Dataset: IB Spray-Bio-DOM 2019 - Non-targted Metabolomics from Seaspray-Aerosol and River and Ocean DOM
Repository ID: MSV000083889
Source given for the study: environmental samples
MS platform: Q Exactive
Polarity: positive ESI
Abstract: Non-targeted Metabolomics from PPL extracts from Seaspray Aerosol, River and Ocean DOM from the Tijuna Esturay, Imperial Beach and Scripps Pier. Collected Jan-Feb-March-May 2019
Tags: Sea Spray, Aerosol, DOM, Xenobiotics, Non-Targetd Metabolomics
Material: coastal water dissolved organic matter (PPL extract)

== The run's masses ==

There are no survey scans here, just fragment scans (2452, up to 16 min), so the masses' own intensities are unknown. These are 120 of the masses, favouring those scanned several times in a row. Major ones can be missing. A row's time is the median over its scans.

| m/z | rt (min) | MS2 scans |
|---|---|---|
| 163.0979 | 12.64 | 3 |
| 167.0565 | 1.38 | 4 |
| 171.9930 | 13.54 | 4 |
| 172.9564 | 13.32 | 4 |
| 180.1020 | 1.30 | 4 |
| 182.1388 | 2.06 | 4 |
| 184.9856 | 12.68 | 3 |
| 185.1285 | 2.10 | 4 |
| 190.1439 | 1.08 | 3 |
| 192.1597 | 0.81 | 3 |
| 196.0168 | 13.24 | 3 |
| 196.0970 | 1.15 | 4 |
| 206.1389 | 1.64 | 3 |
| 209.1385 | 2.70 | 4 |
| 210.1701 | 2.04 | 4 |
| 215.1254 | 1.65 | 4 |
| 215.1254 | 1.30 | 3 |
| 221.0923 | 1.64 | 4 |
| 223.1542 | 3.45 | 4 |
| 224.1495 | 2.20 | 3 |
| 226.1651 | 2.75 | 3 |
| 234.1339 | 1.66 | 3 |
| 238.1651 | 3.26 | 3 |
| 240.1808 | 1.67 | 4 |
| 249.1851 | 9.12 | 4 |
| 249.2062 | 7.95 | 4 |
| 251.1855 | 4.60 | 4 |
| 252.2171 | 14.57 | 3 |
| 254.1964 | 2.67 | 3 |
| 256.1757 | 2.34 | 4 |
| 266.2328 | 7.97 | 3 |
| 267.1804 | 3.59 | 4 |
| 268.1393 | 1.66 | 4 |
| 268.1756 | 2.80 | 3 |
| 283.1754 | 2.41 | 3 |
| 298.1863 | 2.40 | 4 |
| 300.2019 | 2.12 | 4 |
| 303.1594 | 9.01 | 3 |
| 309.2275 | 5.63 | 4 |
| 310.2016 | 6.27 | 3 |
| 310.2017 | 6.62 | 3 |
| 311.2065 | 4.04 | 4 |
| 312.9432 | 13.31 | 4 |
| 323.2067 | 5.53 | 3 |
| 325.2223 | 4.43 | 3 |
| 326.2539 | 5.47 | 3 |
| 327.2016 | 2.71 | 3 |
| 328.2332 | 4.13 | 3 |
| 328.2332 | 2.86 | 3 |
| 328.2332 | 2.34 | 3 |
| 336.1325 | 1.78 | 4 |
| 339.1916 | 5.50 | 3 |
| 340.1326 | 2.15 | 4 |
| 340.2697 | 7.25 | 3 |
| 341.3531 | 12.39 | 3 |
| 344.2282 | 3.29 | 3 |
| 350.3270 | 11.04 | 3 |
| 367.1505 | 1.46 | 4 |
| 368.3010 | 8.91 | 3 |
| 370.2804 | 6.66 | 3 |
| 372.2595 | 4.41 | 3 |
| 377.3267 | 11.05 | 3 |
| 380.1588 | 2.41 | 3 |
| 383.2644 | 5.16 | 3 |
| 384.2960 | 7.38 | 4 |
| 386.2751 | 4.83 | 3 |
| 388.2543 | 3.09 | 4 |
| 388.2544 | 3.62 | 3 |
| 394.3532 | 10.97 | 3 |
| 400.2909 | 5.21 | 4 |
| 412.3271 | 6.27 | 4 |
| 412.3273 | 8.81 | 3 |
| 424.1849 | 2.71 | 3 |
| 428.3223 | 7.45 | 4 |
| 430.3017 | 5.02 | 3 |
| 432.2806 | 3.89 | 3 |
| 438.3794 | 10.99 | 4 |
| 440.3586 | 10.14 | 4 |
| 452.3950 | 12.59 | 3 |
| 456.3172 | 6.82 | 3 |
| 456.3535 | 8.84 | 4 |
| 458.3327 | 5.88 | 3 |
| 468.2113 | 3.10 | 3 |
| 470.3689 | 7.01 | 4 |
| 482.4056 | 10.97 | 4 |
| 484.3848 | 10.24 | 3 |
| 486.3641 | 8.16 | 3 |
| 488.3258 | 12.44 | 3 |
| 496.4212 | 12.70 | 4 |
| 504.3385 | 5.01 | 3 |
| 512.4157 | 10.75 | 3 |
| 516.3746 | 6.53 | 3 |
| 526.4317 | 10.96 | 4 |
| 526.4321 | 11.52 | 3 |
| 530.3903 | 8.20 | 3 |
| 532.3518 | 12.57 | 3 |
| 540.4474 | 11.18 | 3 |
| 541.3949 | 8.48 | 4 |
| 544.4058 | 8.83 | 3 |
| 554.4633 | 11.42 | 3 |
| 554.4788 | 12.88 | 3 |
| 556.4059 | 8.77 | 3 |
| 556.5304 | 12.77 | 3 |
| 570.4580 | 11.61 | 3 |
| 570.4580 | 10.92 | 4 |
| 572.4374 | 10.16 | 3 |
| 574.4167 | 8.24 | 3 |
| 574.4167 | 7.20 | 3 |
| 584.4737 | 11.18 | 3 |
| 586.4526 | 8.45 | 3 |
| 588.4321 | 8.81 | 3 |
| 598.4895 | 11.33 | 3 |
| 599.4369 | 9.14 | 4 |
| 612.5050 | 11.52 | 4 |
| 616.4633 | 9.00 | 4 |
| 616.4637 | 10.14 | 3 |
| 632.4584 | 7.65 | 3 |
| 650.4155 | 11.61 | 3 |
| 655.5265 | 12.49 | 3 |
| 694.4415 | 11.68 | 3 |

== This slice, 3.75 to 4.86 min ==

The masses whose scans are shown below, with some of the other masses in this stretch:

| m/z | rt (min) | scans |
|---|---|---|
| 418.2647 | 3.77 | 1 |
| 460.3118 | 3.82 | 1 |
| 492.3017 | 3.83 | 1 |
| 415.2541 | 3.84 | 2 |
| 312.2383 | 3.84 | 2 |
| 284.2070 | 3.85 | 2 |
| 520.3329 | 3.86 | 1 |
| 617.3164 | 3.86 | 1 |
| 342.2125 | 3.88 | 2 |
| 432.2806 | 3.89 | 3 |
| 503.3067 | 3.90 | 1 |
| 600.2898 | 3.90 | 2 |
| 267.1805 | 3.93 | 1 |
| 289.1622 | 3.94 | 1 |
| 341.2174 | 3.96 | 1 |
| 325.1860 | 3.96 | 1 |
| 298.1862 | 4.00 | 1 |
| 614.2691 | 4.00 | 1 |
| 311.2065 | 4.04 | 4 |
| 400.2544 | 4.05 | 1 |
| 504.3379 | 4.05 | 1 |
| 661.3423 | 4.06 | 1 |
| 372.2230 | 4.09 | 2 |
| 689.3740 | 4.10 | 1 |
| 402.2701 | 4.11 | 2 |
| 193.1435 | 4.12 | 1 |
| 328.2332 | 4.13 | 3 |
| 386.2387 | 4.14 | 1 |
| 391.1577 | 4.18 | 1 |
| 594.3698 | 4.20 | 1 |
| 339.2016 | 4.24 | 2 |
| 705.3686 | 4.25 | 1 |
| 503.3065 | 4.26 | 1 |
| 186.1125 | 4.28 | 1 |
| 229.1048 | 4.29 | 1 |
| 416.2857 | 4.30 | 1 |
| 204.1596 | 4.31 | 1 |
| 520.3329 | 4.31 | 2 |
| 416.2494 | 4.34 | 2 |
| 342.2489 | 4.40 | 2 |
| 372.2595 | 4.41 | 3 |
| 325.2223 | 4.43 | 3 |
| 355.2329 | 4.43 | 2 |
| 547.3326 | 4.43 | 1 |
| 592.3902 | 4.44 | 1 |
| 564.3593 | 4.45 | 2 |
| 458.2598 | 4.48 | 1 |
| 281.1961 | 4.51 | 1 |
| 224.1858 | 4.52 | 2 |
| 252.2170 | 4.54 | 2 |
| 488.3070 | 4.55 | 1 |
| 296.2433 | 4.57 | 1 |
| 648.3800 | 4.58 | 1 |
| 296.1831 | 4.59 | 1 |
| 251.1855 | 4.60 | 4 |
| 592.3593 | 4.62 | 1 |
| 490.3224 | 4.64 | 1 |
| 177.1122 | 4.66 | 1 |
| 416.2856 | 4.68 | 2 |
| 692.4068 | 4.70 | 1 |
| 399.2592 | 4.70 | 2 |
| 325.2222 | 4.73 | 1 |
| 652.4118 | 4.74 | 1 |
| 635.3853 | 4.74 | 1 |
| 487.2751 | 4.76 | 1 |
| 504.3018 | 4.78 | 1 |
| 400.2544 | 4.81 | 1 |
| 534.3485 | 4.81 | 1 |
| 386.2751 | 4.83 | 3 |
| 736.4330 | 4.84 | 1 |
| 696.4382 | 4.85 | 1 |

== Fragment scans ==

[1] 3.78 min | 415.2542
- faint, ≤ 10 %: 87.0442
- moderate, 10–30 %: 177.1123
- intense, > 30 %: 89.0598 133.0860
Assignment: Level 3: C18H38O10 | [M+H]+ | Nonaethylene glycol or isomer | OCCOCCOCCOCCOCCOCCOCCOCCOCCO. (Organooxygen compounds).
Peak assignments: 87.0442: C4H7O2+; 89.0598: C4H9O2+; 177.1123: C8H17O4+

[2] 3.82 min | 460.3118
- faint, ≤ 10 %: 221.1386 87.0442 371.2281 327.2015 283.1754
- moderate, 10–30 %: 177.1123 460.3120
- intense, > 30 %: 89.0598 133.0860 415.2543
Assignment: [M+NH4]+ of C20H42O10; best candidate, uncertain: PEG-10EO, CCOCCOCCOCCOCCOCCOCCOCCOCCOCCO. Class: Organooxygen compounds.
Peak assignments: 87.0442: C4H7O2+; 89.0598: C4H9O2+; 177.1123: C8H17O4+; 221.1386: C10H21O5+; 415.2543: C18H39O10+ loss of C2H7N; 460.3120: C20H46NO10+ precursor
Candidates for C20H42O10 [M+NH4]+, with the chance of each: PEG-10EO, CCOCCOCCOCCOCCOCCOCCOCCOCCOCCO: 55%; something else: 45%

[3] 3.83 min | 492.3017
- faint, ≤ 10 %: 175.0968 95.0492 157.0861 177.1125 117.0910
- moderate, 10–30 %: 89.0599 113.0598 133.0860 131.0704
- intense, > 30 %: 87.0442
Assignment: Tentatively OCCOCCOCCOCCOCCOOCCOCCOCCOCCOCCO or a related isomer (C20H42O12, [M+NH4]+).
Peak assignments: 87.0442: C4H7O2+; 89.0599: C4H9O2+; 95.0492: C6H7O+; 113.0598: C6H9O2+; 131.0704: C6H11O3+; 157.0861: C8H13O3+; 175.0968: C8H15O4+
Candidates for C20H42O12 [M+NH4]+, with the chance of each: OCCOCCOCCOCCOCCOOCCOCCOCCOCCOCCO: 20%; something else: 80%

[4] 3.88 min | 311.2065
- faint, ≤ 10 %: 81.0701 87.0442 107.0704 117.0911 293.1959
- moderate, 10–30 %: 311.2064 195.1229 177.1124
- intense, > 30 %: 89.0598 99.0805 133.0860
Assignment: Likely formula C14H30O7 ([M+H]+, ion C14H31O7+). Class: Organooxygen compounds.
Peak assignments: 81.0701: C6H9+; 87.0442: C4H7O2+; 89.0598: C4H9O2+; 99.0805: C6H11O+; 107.0704: C4H11O3+; 177.1124: C8H17O4+; 195.1229: C8H19O5+; 311.2064: C14H31O7+ precursor
Candidates for C14H30O7 [M+H]+, with the chance of each: CCC(CO)(CO)COCCOCCOCCOCCO: 49%; something else: 51%

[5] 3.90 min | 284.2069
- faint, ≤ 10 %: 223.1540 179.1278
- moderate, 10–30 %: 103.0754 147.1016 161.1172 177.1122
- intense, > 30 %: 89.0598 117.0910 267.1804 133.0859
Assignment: Likely formula C12H26O6 ([M+NH4]+, ion C12H30NO6+). Class: Organooxygen compounds.
Peak assignments: 89.0598: C4H9O2+; 103.0754: C5H11O2+; 117.0910: C6H13O2+; 147.1016: C7H15O3+; 267.1804: C12H27O6+ loss of NH3

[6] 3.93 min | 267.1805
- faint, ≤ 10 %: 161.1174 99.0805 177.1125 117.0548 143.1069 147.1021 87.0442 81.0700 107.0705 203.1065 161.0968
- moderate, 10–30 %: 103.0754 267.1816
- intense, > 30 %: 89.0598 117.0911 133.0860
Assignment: Likely formula C12H26O6 ([M+H]+, ion C12H27O6+). Class: Organooxygen compounds.
Peak assignments: 81.0700: C6H9+; 87.0442: C4H7O2+; 89.0598: C4H9O2+; 99.0805: C6H11O+; 103.0754: C5H11O2+; 117.0548: C5H9O3+; 117.0911: C6H13O2+; 143.1069: C8H15O2+; 147.1021: C7H15O3+; 161.1174: C8H17O3+; 177.1125: C8H17O4+ loss of C4H10O2; 267.1816: C12H27O6+ precursor
Candidates for C12H26O6 [M+H]+, with the chance of each: 3,6,9,12,15-Pentaoxaheptadecan-1-ol, CCOCCOCCOCCOCCOCCO: 35%; something else: 65%

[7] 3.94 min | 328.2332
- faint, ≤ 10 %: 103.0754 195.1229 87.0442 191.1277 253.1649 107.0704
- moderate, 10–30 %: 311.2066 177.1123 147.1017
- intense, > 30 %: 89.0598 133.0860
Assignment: Likely formula C14H30O7 ([M+NH4]+, ion C14H34NO7+). Class: Organooxygen compounds.
Peak assignments: 87.0442: C4H7O2+; 89.0598: C4H9O2+; 103.0754: C5H11O2+; 147.1017: C7H15O3+; 177.1123: C8H17O4+; 195.1229: C8H19O5+; 311.2066: C14H31O7+ loss of NH3
Candidates for C14H30O7 [M+NH4]+, with the chance of each: OCCCOCCOCCOCCOCCOCCCO: 10%; OCCCOCCCOCCOCCOCCOCCO (in silico): 5%; CC(O)COC(C)COCCOCCOCCOCCO (in silico): 4%; something else: 81%

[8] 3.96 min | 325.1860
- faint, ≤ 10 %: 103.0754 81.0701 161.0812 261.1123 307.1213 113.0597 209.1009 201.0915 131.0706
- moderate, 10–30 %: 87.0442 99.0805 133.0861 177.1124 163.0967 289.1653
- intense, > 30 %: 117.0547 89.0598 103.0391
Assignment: Likely formula C14H28O8 ([M+H]+, ion C14H29O8+).
Peak assignments: 81.0701: C6H9+; 87.0442: C4H7O2+; 89.0598: C4H9O2+; 99.0805: C6H11O+; 103.0391: C4H7O3+; 103.0754: C5H11O2+; 113.0597: C6H9O2+; 117.0547: C5H9O3+; 161.0812: C7H13O4+; 163.0967: C7H15O4+; 177.1124: C8H17O4+; 289.1653: C14H25O6+ loss of 2 H2O

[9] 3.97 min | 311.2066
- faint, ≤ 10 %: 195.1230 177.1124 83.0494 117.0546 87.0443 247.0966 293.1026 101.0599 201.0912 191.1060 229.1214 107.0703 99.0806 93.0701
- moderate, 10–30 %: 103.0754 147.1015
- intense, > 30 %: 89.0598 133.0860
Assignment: Likely formula C14H30O7 ([M+H]+, ion C14H31O7+).
Peak assignments: 83.0494: C5H7O+; 87.0443: C4H7O2+; 89.0598: C4H9O2+; 93.0701: C7H9+; 99.0806: C6H11O+; 101.0599: C5H9O2+; 103.0754: C5H11O2+; 107.0703: C4H11O3+; 117.0546: C5H9O3+; 147.1015: C7H15O3+; 177.1124: C8H17O4+; 195.1230: C8H19O5+

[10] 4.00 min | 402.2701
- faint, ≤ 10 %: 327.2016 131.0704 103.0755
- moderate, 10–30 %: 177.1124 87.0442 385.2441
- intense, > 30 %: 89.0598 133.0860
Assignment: Likely formula C17H36O9 ([M+NH4]+, ion C17H40NO9+). Class: Organooxygen compounds.
Peak assignments: 87.0442: C4H7O2+; 89.0598: C4H9O2+; 131.0704: C6H11O3+; 177.1124: C8H17O4+; 327.2016: C14H31O8+ loss of C3H9NO; 385.2441: C17H37O9+ loss of NH3
Candidates for C17H36O9 [M+NH4]+, with the chance of each: COCCOCCOCCOCCOCCOCCOCCOCCO: 23%; OCCOCCOCCOCCCOCCOCCOCCOCCO (in silico): 6%; OCCOCCOCCCOCCOCCOCCOCCOCCO (in silico): 3%; something else: 68%

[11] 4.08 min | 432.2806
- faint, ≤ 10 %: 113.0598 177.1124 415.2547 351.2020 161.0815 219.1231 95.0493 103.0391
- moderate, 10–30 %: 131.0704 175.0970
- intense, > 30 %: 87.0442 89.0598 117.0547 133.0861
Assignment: This mass peaks at the same time as that of scan 1, and the two masses fit one molecule, C18H38O10, as [M+H]+ there and [M+NH4]+ here. [M+NH4]+ of C18H38O10, probably Nonaethylene glycol, OCCOCCOCCOCCOCCOCCOCCOCCOCCO.
Peak assignments: 87.0442: C4H7O2+; 89.0598: C4H9O2+ from *CCOCCO; 113.0598: C6H9O2+; 117.0547: C5H9O3+; 131.0704: C6H11O3+; 175.0970: C8H15O4+; 177.1124: C8H17O4+ from *CCOCCOCCOCCO; 351.2020: C16H31O8+; 415.2547: C18H39O10+ loss of NH3
Candidates for C18H38O10 [M+NH4]+, with the chance of each: Nonaethylene glycol, OCCOCCOCCOCCOCCOCCOCCOCCOCCO: 76%; something else: 24%

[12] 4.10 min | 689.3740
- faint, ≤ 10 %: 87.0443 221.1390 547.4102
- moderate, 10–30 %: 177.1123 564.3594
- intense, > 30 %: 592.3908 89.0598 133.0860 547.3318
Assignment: Fragments with one fitting formula: 89.0598 C4H9O2+, 87.0443 C4H7O2+. Often a marker: 89.0598 (polyethylene glycol unit); isomers are possible.

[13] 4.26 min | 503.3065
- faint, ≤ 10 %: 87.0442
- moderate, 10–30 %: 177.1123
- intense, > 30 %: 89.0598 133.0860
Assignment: Putatively undecaethylene glycol (C22H46O12, [M+H]+): OCCOCCOCCOCCOCCOCCOCCOCCOCCOCCOCCO.
Peak assignments: 87.0442: C4H7O2+; 89.0598: C4H9O2+ from *CCOCCO; 177.1123: C8H17O4+ from *CCOCCOCCOCCO

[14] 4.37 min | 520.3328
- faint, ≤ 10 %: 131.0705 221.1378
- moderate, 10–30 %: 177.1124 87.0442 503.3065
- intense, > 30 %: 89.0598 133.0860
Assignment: Comes out with scan 13, and together they fit one molecule, C22H46O12, as [M+H]+ there and [M+NH4]+ here. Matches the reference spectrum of undecaethylene glycol. Formula C22H46O12, ion [M+NH4]+, structure OCCOCCOCCOCCOCCOCCOCCOCCOCCOCCOCCO.
Peak assignments: 87.0442: C4H7O2+; 89.0598: C4H9O2+ from *CCOCCO; 131.0705: C6H11O3+; 177.1124: C8H17O4+ from *CCOCCOCCOCCO; 221.1378: C10H21O5+ from *CCOCCOCCOCCOCCO; 503.3065: C22H47O12+ loss of NH3

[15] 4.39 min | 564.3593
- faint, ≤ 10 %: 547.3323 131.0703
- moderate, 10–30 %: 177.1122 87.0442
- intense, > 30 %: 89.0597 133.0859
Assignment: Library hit: dodecaethylene glycol; C24H50O13; [M+NH4]+; C(O)COCCOCCOCCOCCOCCOCCOCCOCCOCCOCCOCCO. Stereochemistry is not determined.
Peak assignments: 87.0442: C4H7O2+; 89.0597: C4H9O2+ from *CCOCCO; 131.0703: C6H11O3+; 177.1122: C8H17O4+ from *CCOCCOCCOCCO; 547.3323: C24H51O13+ loss of NH3

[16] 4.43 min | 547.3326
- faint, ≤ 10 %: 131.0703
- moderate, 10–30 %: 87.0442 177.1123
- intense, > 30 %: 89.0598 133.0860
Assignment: Comes out with scan 15, and the two masses fit one molecule, C24H50O13, as [M+NH4]+ there and [M+H]+ here. [M+H]+ of C24H50O13, probably dodecaethylene glycol, OCCOCCOCCOCCOCCOCCOCCOCCOCCOCCOCCOCCO. Class: Organooxygen compounds.
Peak assignments: 87.0442: C4H7O2+; 89.0598: C4H9O2+ from *CCOCCO; 177.1123: C8H17O4+ from *CCOCCOCCOCCO
Candidates for C24H50O13 [M+H]+, with the chance of each: dodecaethylene glycol, OCCOCCOCCOCCOCCOCCOCCOCCOCCOCCOCCOCCO: 84%; something else: 16%

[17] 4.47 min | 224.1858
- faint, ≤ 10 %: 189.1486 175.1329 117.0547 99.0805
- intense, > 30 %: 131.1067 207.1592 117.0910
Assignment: Likely formula C10H22O4 ([M+NH4]+, ion C10H26NO4+).
Peak assignments: 99.0805: C6H11O+; 117.0547: C5H9O3+; 117.0910: C6H13O2+; 131.1067: C7H15O2+; 175.1329: C9H19O3+; 189.1486: C10H21O3+ loss of H2O + NH3; 207.1592: C10H23O4+ loss of NH3
Candidates for C10H22O4 [M+NH4]+, with the chance of each: COCC(C)OCC(C)OCC(C)O: 8%; 3-[3-(3-methoxypropoxy)propoxy]propan-1-ol, COCCCOCCCOCCCO: 7%; 1-[1-(2-methoxypropoxy)propan-2-yloxy]propan-2-ol, COC(C)COCC(C)OCC(C)O: 7%; 1-[2-(2-methoxypropoxy)propoxy]propan-2-ol, COC(C)COC(C)COCC(C)O: 3%; something else: 75%

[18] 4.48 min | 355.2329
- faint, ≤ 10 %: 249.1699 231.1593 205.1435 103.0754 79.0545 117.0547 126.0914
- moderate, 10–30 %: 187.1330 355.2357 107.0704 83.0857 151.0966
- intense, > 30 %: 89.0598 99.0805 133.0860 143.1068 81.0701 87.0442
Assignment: Likely formula C16H34O8 ([M+H]+, ion C16H35O8+). Class: Organooxygen compounds.
Peak assignments: 81.0701: C6H9+; 83.0857: C6H11+; 87.0442: C4H7O2+; 89.0598: C4H9O2+; 99.0805: C6H11O+; 107.0704: C4H11O3+; 143.1068: C8H15O2+; 151.0966: C6H15O4+; 187.1330: C10H19O3+; 205.1435: C10H21O4+; 249.1699: C12H25O5+; 355.2357: C16H35O8+ precursor
Candidates for C16H34O8 [M+H]+, with the chance of each: CCC(CO)(COCCOCCO)COCCOCCOCCO (in silico): 15%; something else: 85%

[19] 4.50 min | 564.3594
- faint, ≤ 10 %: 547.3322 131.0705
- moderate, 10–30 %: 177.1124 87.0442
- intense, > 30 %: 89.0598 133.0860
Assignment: C24H50O13, seen as [M+NH4]+. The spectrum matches dodecaethylene glycol, C(COCCOCCOCCOCCOCCOCCOCCOCCOCCOCCO)OCCO (MSI level 2). (Organooxygen compounds).
Peak assignments: 87.0442: C4H7O2+; 89.0598: C4H9O2+ from *CCOCCO; 131.0705: C6H11O3+; 177.1124: C8H17O4+ from *CCOCCOCCOCCO; 547.3322: C24H51O13+ loss of NH3

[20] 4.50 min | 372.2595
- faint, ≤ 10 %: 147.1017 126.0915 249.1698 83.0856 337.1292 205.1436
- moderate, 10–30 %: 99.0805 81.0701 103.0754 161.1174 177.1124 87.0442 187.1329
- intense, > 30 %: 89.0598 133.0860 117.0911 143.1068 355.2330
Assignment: Comes out with scan 18, and together they fit one molecule, C16H34O8, as [M+H]+ there and [M+NH4]+ here. That would make the ion C16H38NO8+.
Peak assignments: 81.0701: C6H9+; 83.0856: C6H11+; 87.0442: C4H7O2+; 89.0598: C4H9O2+; 99.0805: C6H11O+; 103.0754: C5H11O2+; 117.0911: C6H13O2+; 143.1068: C8H15O2+; 147.1017: C7H15O3+; 161.1174: C8H17O3+; 177.1124: C8H17O4+; 187.1329: C10H19O3+; 355.2330: C16H35O8+ loss of NH3

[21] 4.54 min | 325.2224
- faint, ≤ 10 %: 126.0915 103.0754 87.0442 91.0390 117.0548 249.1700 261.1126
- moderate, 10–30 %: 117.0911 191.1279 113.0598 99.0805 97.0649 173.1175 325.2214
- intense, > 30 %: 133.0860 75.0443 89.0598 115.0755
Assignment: Likely formula C15H32O7 ([M+H]+, ion C15H33O7+).
Peak assignments: 75.0443: C3H7O2+; 87.0442: C4H7O2+; 89.0598: C4H9O2+; 91.0390: C3H7O3+; 97.0649: C6H9O+; 99.0805: C6H11O+; 103.0754: C5H11O2+; 113.0598: C6H9O2+; 115.0755: C6H11O2+; 117.0548: C5H9O3+; 117.0911: C6H13O2+; 173.1175: C9H17O3+; 191.1279: C9H19O4+; 249.1700: C12H25O5+ loss of C3H8O2; 325.2214: C15H33O7+ precursor

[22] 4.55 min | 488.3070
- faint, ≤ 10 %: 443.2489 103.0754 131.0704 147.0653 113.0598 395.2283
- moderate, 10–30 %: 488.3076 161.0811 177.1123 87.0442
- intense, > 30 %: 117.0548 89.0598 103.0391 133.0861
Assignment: Likely formula C21H42O11 ([M+NH4]+, ion C21H46NO11+).
Peak assignments: 87.0442: C4H7O2+; 89.0598: C4H9O2+; 103.0391: C4H7O3+; 103.0754: C5H11O2+; 117.0548: C5H9O3+; 131.0704: C6H11O3+; 161.0811: C7H13O4+; 177.1123: C8H17O4+; 443.2489: C19H39O11+ loss of C2H7N; 488.3076: C21H46NO11+ precursor
Candidates for C21H42O11 [M+NH4]+, with the chance of each: CCOCCOCCOCCOCCOCCOCCOCCOCCOCC(=O)OC: 7%; CCOC(=O)CCOCCOCCOCCOCCOCCOCCOCCOCCO: 4%; something else: 89%

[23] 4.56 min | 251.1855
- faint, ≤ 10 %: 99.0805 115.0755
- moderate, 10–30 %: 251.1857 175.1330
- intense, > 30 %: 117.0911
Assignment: Ion formula C12H27O5+; adduct and structure open. Class: Organooxygen compounds.
Peak assignments: 99.0805: C6H11O+; 115.0755: C6H11O2+; 117.0911: C6H13O2+; 175.1330: C9H19O3+ loss of C3H8O2; 251.1857: C12H27O5+ precursor

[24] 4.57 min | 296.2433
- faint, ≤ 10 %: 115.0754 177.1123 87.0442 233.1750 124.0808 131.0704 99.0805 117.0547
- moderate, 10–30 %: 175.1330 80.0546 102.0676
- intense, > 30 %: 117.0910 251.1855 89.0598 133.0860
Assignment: Likely formula C14H30O5 ([M+NH4]+, ion C14H34NO5+).
Peak assignments: 87.0442: C4H7O2+; 89.0598: C4H9O2+; 99.0805: C6H11O+; 115.0754: C6H11O2+; 117.0910: C6H13O2+; 131.0704: C6H11O3+; 233.1750: C12H25O4+; 251.1855: C12H27O5+ loss of C2H7N

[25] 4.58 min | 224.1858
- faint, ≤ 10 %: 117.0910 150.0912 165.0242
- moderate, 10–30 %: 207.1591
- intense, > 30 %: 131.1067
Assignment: Likely formula C10H22O4 ([M+NH4]+, ion C10H26NO4+).
Peak assignments: 117.0910: C6H13O2+; 131.1067: C7H15O2+; 207.1591: C10H23O4+ loss of NH3
Candidates for C10H22O4 [M+NH4]+, with the chance of each: COCC(C)OCC(C)OCC(C)O: 8%; 3-[3-(3-methoxypropoxy)propoxy]propan-1-ol, COCCCOCCCOCCCO: 7%; 1-[1-(2-methoxypropoxy)propan-2-yloxy]propan-2-ol, COC(C)COCC(C)OCC(C)O: 7%; 1-[2-(2-methoxypropoxy)propoxy]propan-2-ol, COC(C)COC(C)COCC(C)O: 3%; something else: 75%

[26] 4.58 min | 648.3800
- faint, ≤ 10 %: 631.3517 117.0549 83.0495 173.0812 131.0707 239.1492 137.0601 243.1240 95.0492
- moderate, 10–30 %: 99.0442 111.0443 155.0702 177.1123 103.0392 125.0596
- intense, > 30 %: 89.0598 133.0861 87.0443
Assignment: Likely formula C28H54O15 ([M+NH4]+, ion C28H58NO15+).
Peak assignments: 83.0495: C5H7O+; 87.0443: C4H7O2+; 89.0598: C4H9O2+; 95.0492: C6H7O+; 99.0442: C5H7O2+; 103.0392: C4H7O3+; 111.0443: C6H7O2+; 117.0549: C5H9O3+; 125.0596: C7H9O2+; 131.0707: C6H11O3+; 137.0601: C8H9O2+; 155.0702: C8H11O3+; 173.0812: C8H13O4+; 177.1123: C8H17O4+; 239.1492: C10H23O6+
Candidates for C28H54O15 [M+NH4]+, with the chance of each: OCCOCCOCCOCCOCCOCCOC1COC2C(OCCOCCOCCOCCOCCO)COC12 (in silico): 14%; something else: 86%

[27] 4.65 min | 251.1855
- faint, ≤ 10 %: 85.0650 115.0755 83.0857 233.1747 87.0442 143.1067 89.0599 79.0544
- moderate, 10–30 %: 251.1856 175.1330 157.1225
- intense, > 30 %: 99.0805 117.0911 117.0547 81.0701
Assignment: Ion formula C12H27O5+; adduct and structure open.
Peak assignments: 81.0701: C6H9+; 83.0857: C6H11+; 85.0650: C5H9O+; 87.0442: C4H7O2+; 89.0599: C4H9O2+; 99.0805: C6H11O+; 115.0755: C6H11O2+; 117.0547: C5H9O3+; 117.0911: C6H13O2+; 157.1225: C9H17O2+; 175.1330: C9H19O3+ loss of C3H8O2; 233.1747: C12H25O4+ loss of H2O; 251.1856: C12H27O5+ precursor

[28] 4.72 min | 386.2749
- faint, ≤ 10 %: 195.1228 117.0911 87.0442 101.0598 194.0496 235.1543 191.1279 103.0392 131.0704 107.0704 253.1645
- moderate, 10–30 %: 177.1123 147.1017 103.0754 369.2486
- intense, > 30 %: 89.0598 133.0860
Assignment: Likely formula C17H36O8 ([M+NH4]+, ion C17H40NO8+). Class: Organooxygen compounds.
Peak assignments: 87.0442: C4H7O2+; 89.0598: C4H9O2+; 101.0598: C5H9O2+; 103.0754: C5H11O2+; 117.0911: C6H13O2+; 147.1017: C7H15O3+; 177.1123: C8H17O4+; 195.1228: C8H19O5+; 369.2486: C17H37O8+ loss of NH3

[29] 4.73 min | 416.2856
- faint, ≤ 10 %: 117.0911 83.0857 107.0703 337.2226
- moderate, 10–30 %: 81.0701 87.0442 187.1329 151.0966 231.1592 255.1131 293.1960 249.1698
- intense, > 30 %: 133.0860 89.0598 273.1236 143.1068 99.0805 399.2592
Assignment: Likely formula C18H38O9 ([M+NH4]+, ion C18H42NO9+).
Peak assignments: 81.0701: C6H9+; 83.0857: C6H11+; 87.0442: C4H7O2+; 89.0598: C4H9O2+; 99.0805: C6H11O+; 107.0703: C4H11O3+; 117.0911: C6H13O2+; 143.1068: C8H15O2+; 151.0966: C6H15O4+; 187.1329: C10H19O3+; 337.2226: C16H33O7+; 399.2592: C18H39O9+ loss of NH3

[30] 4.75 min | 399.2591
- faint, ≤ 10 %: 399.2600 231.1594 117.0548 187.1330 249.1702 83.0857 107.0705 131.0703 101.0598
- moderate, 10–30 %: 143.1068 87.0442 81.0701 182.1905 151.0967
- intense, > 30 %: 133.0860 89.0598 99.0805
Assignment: Appears at about the same time as scan 29, and the two masses fit one molecule, C18H38O9, as [M+NH4]+ there and [M+H]+ here. So this ion is probably C18H39O9+.
Peak assignments: 81.0701: C6H9+; 83.0857: C6H11+; 87.0442: C4H7O2+; 89.0598: C4H9O2+; 99.0805: C6H11O+; 117.0548: C5H9O3+; 143.1068: C8H15O2+; 151.0967: C6H15O4+; 187.1330: C10H19O3+; 249.1702: C12H25O5+; 399.2600: C18H39O9+ precursor

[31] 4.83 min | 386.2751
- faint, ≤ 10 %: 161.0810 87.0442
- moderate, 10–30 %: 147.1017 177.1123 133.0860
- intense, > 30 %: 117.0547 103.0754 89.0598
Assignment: Likely formula C17H36O8 ([M+NH4]+, ion C17H40NO8+). Class: Organooxygen compounds.
Peak assignments: 87.0442: C4H7O2+; 89.0598: C4H9O2+; 103.0754: C5H11O2+; 117.0547: C5H9O3+; 147.1017: C7H15O3+; 161.0810: C7H13O4+; 177.1123: C8H17O4+

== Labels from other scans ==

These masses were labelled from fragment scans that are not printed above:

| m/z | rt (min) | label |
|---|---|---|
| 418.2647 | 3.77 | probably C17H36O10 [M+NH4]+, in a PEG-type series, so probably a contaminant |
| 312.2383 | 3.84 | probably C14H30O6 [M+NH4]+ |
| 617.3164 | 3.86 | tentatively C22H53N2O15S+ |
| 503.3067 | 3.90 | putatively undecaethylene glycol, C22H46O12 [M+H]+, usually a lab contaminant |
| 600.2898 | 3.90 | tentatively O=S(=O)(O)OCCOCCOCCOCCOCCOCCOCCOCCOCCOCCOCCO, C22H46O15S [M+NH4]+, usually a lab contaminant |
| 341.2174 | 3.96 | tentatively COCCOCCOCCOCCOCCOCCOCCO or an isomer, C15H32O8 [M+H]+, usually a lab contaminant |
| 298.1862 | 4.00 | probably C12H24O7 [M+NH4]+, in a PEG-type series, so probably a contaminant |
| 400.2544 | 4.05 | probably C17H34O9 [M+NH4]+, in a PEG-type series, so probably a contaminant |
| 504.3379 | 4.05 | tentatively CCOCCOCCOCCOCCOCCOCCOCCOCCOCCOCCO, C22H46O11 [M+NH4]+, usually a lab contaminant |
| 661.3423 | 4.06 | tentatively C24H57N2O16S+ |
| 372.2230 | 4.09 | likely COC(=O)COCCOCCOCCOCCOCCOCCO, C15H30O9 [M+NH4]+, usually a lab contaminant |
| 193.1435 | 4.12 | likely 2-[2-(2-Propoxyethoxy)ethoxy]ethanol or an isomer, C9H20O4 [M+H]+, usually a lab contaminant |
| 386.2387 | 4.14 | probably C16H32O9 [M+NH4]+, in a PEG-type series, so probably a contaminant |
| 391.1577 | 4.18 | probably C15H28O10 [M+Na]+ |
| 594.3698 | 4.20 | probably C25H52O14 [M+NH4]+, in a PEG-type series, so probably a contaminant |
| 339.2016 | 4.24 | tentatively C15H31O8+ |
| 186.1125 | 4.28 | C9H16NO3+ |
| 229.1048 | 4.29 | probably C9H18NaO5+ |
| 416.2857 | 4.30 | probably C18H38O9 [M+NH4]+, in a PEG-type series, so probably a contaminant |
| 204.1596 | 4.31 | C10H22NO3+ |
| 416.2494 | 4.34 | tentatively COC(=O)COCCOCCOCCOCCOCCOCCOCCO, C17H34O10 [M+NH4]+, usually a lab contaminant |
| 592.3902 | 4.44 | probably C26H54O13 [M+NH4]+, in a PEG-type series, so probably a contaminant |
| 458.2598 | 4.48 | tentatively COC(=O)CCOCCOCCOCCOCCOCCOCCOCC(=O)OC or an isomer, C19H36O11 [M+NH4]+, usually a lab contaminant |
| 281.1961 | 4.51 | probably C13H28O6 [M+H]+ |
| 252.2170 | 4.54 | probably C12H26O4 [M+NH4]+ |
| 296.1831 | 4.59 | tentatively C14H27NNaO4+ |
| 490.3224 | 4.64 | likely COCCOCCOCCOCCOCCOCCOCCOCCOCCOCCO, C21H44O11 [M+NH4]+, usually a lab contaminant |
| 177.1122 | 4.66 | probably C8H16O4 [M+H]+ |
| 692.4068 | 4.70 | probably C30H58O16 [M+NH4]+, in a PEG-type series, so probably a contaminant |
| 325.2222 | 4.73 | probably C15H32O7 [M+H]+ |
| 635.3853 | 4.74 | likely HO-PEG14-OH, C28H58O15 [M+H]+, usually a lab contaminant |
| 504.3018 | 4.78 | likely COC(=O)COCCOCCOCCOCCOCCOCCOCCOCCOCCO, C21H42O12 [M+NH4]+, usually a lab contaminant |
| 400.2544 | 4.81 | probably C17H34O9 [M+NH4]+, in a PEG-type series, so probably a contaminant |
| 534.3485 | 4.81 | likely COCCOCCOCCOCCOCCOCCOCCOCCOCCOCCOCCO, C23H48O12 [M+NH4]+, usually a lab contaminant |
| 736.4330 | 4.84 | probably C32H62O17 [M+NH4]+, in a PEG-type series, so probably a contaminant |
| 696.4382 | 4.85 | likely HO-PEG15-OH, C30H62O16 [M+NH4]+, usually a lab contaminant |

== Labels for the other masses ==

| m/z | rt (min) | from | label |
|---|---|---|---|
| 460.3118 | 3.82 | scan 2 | tentatively PEG-10EO, C20H42O10 [M+NH4]+, usually a lab contaminant |
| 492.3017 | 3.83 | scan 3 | tentatively OCCOCCOCCOCCOCCOOCCOCCOCCOCCOCCO or an isomer, C20H42O12 [M+NH4]+, usually a lab contaminant |
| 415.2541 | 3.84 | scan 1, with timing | probably [M+H]+ of the molecule that gives 432.2806 (likely Nonaethylene glycol), usually a lab contaminant |
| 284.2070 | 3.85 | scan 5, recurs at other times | probably C12H26O6 [M+NH4]+ (perhaps background, or a peak's tail) |
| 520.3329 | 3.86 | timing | probably [M+NH4]+ of the molecule that gives 503.3067 (putatively undecaethylene glycol), usually a lab contaminant |
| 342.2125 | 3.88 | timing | probably [M+NH4]+ of the molecule that gives 325.1860 (C14H28O8) |
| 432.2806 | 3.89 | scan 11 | likely Nonaethylene glycol, C18H38O10 [M+NH4]+, usually a lab contaminant |
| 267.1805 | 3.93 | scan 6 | probably C12H26O6 [M+H]+, in a PEG-type series, so probably a contaminant |
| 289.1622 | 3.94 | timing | probably [M+Na]+ of the molecule that gives 267.1805 (C12H26O6), in a PEG-type series, so probably a contaminant |
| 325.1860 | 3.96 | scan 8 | probably C14H28O8 [M+H]+ |
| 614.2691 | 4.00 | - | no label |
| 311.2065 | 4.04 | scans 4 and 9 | probably C14H30O7 [M+H]+, in a PEG-type series, so probably a contaminant |
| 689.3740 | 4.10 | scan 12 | no label |
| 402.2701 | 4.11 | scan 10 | probably C17H36O9 [M+NH4]+, in a PEG-type series, so probably a contaminant |
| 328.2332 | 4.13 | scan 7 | probably C14H30O7 [M+NH4]+, in a PEG-type series, so probably a contaminant |
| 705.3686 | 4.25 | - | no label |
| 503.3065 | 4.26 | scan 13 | putatively undecaethylene glycol, C22H46O12 [M+H]+, usually a lab contaminant |
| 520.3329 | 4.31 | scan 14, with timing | probably [M+NH4]+ of the molecule that gives 503.3065 (putatively undecaethylene glycol), usually a lab contaminant |
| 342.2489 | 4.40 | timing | probably [M+NH4]+ of the molecule that gives 325.2223 (C15H32O7) |
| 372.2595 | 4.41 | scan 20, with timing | probably [M+NH4]+ of the molecule that gives 355.2329 (C16H34O8), in a PEG-type series, so probably a contaminant |
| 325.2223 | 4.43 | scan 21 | probably C15H32O7 [M+H]+ |
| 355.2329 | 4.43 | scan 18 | probably C16H34O8 [M+H]+, in a PEG-type series, so probably a contaminant |
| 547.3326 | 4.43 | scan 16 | likely dodecaethylene glycol, C24H50O13 [M+H]+, usually a lab contaminant |
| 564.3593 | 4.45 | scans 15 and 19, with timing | probably [M+NH4]+ of the molecule that gives 547.3326 (likely dodecaethylene glycol), usually a lab contaminant |
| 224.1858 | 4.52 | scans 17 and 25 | probably C10H22O4 [M+NH4]+ |
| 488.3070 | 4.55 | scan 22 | probably C21H42O11 [M+NH4]+, in a PEG-type series, so probably a contaminant |
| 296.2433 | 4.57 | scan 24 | probably C14H30O5 [M+NH4]+ |
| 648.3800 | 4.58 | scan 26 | probably C28H54O15 [M+NH4]+, in a PEG-type series, so probably a contaminant |
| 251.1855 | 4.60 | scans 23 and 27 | C12H27O5+ |
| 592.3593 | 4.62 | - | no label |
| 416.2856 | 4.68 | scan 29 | probably C18H38O9 [M+NH4]+, in a PEG-type series, so probably a contaminant |
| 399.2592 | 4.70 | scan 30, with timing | probably [M+H]+ of the molecule that gives 416.2856 (C18H38O9), in a PEG-type series, so probably a contaminant |
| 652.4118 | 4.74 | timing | probably [M+NH4]+ of the molecule that gives 635.3853 (likely HO-PEG14-OH), usually a lab contaminant |
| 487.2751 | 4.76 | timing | probably [M+H]+ of the molecule that gives 504.3018 (likely COC(=O)COCCOCCOCCOCCOCCOCCOCCOCCOCCO), usually a lab contaminant |
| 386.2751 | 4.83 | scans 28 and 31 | probably C17H36O8 [M+NH4]+, in a PEG-type series, so probably a contaminant |

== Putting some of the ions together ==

- At 3.89 min, 2 masses probably come from one molecule, likely Nonaethylene glycol (C18H38O10), usually a lab contaminant: 432.2806 [M+NH4]+ and 415.2541 [M+H]+.
- At 3.90 min, 2 masses probably come from one molecule, putatively undecaethylene glycol (C22H46O12), usually a lab contaminant: 503.3067 [M+H]+ and 520.3329 [M+NH4]+.
- At 3.93 min, 2 masses probably come from one molecule, C12H26O6, in a PEG-type series, so probably a contaminant: 267.1805 [M+H]+ and 289.1622 [M+Na]+.
- At 3.96 min, 2 masses probably come from one molecule, C14H28O8: 325.1860 [M+H]+ and 342.2125 [M+NH4]+.
- At 4.26 min, 2 masses probably come from one molecule, putatively undecaethylene glycol (C22H46O12), usually a lab contaminant: 503.3065 [M+H]+ and 520.3329 [M+NH4]+.
- At 4.43 min, 2 masses probably come from one molecule, C15H32O7: 325.2223 [M+H]+ and 342.2489 [M+NH4]+.
- At 4.43 min, 2 masses probably come from one molecule, C16H34O8, in a PEG-type series, so probably a contaminant: 355.2329 [M+H]+ and 372.2595 [M+NH4]+.
- At 4.43 min, 2 masses probably come from one molecule, likely dodecaethylene glycol (C24H50O13), usually a lab contaminant: 547.3326 [M+H]+ and 564.3593 [M+NH4]+.
- At 4.68 min, 2 masses probably come from one molecule, C18H38O9, in a PEG-type series, so probably a contaminant: 416.2856 [M+NH4]+ and 399.2592 [M+H]+.
- At 4.74 min, 2 masses probably come from one molecule, likely HO-PEG14-OH (C28H58O15), usually a lab contaminant: 635.3853 [M+H]+ and 652.4118 [M+NH4]+.
- At 4.78 min, 2 masses probably come from one molecule, likely COC(=O)COCCOCCOCCOCCOCCOCCOCCOCCOCCO (C21H42O12), usually a lab contaminant: 504.3018 [M+NH4]+ and 487.2751 [M+H]+.